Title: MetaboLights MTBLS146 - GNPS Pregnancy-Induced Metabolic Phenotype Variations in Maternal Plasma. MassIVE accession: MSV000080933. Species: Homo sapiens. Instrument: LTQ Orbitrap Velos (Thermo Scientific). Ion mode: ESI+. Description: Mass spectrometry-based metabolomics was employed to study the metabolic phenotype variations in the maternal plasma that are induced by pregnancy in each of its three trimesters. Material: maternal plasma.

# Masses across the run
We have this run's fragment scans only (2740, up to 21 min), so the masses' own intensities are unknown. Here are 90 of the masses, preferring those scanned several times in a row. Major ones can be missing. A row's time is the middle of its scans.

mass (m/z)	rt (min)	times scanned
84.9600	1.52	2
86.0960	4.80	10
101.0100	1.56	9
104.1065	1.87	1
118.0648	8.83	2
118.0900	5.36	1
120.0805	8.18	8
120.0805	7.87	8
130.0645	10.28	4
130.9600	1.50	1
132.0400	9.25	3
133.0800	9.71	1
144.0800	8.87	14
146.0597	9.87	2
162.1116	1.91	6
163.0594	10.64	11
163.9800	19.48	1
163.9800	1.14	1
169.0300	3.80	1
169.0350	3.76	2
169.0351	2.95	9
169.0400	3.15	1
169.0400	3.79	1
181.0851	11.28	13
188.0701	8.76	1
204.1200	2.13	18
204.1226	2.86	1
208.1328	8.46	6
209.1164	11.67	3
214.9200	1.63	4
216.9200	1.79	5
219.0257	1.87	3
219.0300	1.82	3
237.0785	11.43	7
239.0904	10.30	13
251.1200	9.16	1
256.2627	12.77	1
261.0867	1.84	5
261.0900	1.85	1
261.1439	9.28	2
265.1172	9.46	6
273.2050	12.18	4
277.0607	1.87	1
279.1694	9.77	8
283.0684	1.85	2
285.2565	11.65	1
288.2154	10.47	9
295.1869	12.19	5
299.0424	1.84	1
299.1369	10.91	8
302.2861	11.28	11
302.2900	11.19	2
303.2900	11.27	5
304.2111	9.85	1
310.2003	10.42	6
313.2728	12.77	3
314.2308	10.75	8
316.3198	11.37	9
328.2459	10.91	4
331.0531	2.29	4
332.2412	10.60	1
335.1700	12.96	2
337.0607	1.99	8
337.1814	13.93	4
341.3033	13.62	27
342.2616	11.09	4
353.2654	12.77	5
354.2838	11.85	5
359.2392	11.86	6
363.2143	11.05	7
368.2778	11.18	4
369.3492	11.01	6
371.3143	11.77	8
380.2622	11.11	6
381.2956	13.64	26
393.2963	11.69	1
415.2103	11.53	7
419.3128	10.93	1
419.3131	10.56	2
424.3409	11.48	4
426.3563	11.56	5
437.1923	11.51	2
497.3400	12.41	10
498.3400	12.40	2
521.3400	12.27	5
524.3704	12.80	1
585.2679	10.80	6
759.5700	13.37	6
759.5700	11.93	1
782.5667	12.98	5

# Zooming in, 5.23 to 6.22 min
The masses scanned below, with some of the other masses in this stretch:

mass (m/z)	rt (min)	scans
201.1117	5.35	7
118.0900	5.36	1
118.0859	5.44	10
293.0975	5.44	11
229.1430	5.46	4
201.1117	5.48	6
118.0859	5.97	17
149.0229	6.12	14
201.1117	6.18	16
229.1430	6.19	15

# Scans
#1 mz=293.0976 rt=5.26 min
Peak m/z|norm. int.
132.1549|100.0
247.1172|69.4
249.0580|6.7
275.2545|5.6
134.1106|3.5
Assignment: Ion formula probably C10H17N2O8+. Another ion of the same compound would help confirm this. Some main peaks are unassigned, so the spectrum may be mixed.

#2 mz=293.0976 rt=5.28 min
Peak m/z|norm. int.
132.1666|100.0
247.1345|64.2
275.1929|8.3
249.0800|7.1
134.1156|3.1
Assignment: Ion formula probably C10H17N2O8+. Another ion of the same compound would help confirm this. Some main peaks are unassigned, so the spectrum may be mixed.

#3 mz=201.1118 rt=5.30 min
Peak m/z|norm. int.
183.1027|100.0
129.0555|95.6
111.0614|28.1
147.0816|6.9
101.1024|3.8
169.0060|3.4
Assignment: Ion formula probably C10H17O4+. This scan alone may not settle the call. Confidence 0.69.
Annotated peaks: 129.0555: C6H9O3+ (C4H8O lost); 147.0816: C10H11O+ (3 H2O lost); 183.1027: C10H15O3+ (H2O lost)

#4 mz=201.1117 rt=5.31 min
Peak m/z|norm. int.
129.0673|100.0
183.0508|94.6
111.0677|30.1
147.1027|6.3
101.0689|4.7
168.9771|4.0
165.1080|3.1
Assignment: Ion formula probably C10H17O4+. This scan alone may not settle the call. Some main peaks are unassigned, so the spectrum may be mixed.

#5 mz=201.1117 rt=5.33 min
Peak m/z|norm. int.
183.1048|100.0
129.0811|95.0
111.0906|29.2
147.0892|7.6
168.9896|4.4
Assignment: Ion formula probably C10H17O4+. This scan alone may not settle the call. Some main peaks are unassigned, so the spectrum may be mixed.

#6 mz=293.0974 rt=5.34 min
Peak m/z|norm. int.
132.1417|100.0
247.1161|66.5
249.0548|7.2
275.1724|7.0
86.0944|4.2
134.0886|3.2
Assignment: Ion formula probably C10H17N2O8+. Another ion of the same compound would help confirm this. Some main peaks are unassigned, so the spectrum may be mixed.

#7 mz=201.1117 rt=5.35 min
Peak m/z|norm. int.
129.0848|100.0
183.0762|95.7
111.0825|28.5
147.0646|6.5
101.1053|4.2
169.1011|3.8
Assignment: Ion formula probably C10H17O4+. This scan alone may not settle the call. Some main peaks are unassigned, so the spectrum may be mixed.

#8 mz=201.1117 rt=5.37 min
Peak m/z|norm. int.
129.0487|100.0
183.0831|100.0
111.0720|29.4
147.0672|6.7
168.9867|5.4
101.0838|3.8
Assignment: Ion formula probably C10H17O4+. This scan alone may not settle the call. Some main peaks are unassigned, so the spectrum may be mixed.

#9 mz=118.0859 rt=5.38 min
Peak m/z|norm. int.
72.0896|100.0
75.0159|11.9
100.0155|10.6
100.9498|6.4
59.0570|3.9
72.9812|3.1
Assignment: Ion formula probably C5H12NO2+. Some main peaks are unassigned, so the spectrum may be mixed.

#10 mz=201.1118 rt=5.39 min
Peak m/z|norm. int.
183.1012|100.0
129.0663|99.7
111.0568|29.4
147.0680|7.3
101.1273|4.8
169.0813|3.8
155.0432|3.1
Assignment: Ion formula probably C10H17O4+. This scan alone may not settle the call. Some main peaks are unassigned, so the spectrum may be mixed.

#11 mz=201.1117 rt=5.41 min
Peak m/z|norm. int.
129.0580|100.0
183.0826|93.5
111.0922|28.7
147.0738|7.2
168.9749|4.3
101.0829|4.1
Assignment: Ion formula probably C10H17O4+. This scan alone may not settle the call. Some main peaks are unassigned, so the spectrum may be mixed.

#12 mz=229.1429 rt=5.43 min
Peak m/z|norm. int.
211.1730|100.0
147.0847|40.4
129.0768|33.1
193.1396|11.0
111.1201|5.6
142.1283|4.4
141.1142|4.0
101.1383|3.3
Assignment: Ion formula C12H21O4+; adduct and structure open. This scan alone may not settle the call. Some main peaks are unassigned, so the spectrum may be mixed.

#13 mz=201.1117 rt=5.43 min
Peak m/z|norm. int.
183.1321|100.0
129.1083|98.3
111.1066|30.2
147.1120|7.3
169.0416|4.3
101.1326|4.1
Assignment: Ion formula probably C10H17O4+. This scan alone may not settle the call. Some main peaks are unassigned, so the spectrum may be mixed.

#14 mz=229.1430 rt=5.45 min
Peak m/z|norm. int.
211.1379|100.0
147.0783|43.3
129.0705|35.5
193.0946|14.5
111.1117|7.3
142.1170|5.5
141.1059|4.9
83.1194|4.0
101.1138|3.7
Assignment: Ion formula probably C12H21O4+. This scan alone may not settle the call. Some main peaks are unassigned, so the spectrum may be mixed.

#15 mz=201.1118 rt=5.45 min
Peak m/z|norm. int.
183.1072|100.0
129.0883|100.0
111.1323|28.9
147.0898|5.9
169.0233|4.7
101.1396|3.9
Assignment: Ion formula probably C10H17O4+. This scan alone may not settle the call. Some main peaks are unassigned, so the spectrum may be mixed.

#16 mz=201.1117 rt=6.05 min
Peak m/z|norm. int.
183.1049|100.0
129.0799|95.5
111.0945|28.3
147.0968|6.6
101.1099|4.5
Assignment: Ion formula probably C10H17O4+. This scan alone may not settle the call. Some main peaks are unassigned, so the spectrum may be mixed.

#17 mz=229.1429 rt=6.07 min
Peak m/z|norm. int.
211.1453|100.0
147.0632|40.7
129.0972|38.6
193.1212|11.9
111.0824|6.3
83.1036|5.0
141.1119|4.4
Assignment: Ion formula probably C12H21O4+. This scan alone may not settle the call. Some main peaks are unassigned, so the spectrum may be mixed.

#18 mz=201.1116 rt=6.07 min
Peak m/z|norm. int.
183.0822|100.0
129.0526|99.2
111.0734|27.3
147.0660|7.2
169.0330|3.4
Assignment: Ion formula probably C10H17O4+. This scan alone may not settle the call. Some main peaks are unassigned, so the spectrum may be mixed.

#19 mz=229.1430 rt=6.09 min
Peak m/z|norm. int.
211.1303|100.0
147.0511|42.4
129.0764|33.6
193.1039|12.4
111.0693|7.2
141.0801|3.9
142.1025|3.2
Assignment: Ion formula probably C12H21O4+. This scan alone may not settle the call.

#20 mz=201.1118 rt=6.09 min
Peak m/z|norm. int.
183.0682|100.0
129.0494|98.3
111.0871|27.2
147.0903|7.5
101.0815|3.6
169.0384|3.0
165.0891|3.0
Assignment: Ion formula probably C10H17O4+. This scan alone may not settle the call. Some main peaks are unassigned, so the spectrum may be mixed.

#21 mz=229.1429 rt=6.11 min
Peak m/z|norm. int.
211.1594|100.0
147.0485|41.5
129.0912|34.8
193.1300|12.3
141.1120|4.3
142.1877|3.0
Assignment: Ion formula probably C12H21O4+. This scan alone may not settle the call. Some main peaks are unassigned, so the spectrum may be mixed.

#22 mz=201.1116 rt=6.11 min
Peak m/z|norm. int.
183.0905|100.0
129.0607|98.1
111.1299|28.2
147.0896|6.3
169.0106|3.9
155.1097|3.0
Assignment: Ion formula probably C10H17O4+. This scan alone may not settle the call. Some main peaks are unassigned, so the spectrum may be mixed.

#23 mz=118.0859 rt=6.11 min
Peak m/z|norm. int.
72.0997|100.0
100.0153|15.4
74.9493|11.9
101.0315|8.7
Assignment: Ion formula probably C5H12NO2+. Some main peaks are unassigned, so the spectrum may be mixed.

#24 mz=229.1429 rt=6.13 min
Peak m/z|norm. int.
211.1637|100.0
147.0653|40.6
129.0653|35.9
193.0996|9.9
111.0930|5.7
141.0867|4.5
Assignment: Ion formula C12H21O4+; adduct and structure open. This scan alone may not settle the call. Some main peaks are unassigned, so the spectrum may be mixed.

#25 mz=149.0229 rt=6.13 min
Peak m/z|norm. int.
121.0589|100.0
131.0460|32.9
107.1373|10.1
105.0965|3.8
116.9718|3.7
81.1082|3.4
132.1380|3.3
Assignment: Ion formula probably C8H5O3+. This scan alone may not settle the call. Some main peaks are unassigned, so the spectrum may be mixed.

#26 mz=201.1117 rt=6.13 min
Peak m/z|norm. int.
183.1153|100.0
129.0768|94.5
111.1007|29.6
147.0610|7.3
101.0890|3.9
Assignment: Ion formula probably C10H17O4+. This scan alone may not settle the call. Some main peaks are unassigned, so the spectrum may be mixed.

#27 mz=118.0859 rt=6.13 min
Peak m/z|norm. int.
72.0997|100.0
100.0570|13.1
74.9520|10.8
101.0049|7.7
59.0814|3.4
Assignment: Ion formula probably C5H12NO2+. Some main peaks are unassigned, so the spectrum may be mixed.

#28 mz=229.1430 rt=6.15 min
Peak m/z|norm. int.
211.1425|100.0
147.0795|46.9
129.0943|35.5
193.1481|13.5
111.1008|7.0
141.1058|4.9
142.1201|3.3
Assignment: Ion formula probably C12H21O4+. Some main peaks are unassigned, so the spectrum may be mixed.

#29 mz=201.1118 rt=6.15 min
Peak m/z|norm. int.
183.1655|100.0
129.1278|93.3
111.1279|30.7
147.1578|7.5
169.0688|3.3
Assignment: Ion formula probably C10H17O4+. This scan alone may not settle the call. Some main peaks are unassigned, so the spectrum may be mixed.

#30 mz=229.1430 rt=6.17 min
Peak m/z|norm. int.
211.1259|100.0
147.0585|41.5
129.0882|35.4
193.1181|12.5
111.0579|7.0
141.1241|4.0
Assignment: Ion formula probably C12H21O4+. This scan alone may not settle the call. Some main peaks are unassigned, so the spectrum may be mixed.

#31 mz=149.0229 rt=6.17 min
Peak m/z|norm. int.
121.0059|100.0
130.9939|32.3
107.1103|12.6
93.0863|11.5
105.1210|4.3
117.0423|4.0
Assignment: Ion formula probably C8H5O3+. This scan alone may not settle the call. Some main peaks are unassigned, so the spectrum may be mixed.

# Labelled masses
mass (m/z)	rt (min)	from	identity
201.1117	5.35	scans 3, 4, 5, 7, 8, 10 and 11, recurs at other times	tentatively C10H17O4+ (perhaps background, or a peak's tail)
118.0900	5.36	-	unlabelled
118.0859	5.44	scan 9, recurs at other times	tentatively C5H12NO2+ (the spectrum may be mixed) (perhaps background, or a peak's tail)
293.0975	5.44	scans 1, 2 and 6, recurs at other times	tentatively C10H17N2O8+ (the spectrum may be mixed) (perhaps background, or a peak's tail)
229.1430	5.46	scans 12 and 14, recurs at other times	probably C12H21O4+ (the spectrum may be mixed) (perhaps background, or a peak's tail)
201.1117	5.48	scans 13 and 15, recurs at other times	tentatively C10H17O4+ (the spectrum may be mixed) (perhaps background, or a peak's tail)
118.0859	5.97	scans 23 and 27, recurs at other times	tentatively C5H12NO2+ (the spectrum may be mixed) (perhaps background, or a peak's tail)
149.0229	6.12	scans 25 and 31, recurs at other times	tentatively C8H5O3+ (the spectrum may be mixed) (perhaps background, or a peak's tail)
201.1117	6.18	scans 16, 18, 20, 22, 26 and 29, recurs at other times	tentatively C10H17O4+ (the spectrum may be mixed) (perhaps background, or a peak's tail)
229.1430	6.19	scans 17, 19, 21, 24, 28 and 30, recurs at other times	tentatively C12H21O4+ (the spectrum may be mixed) (perhaps background, or a peak's tail)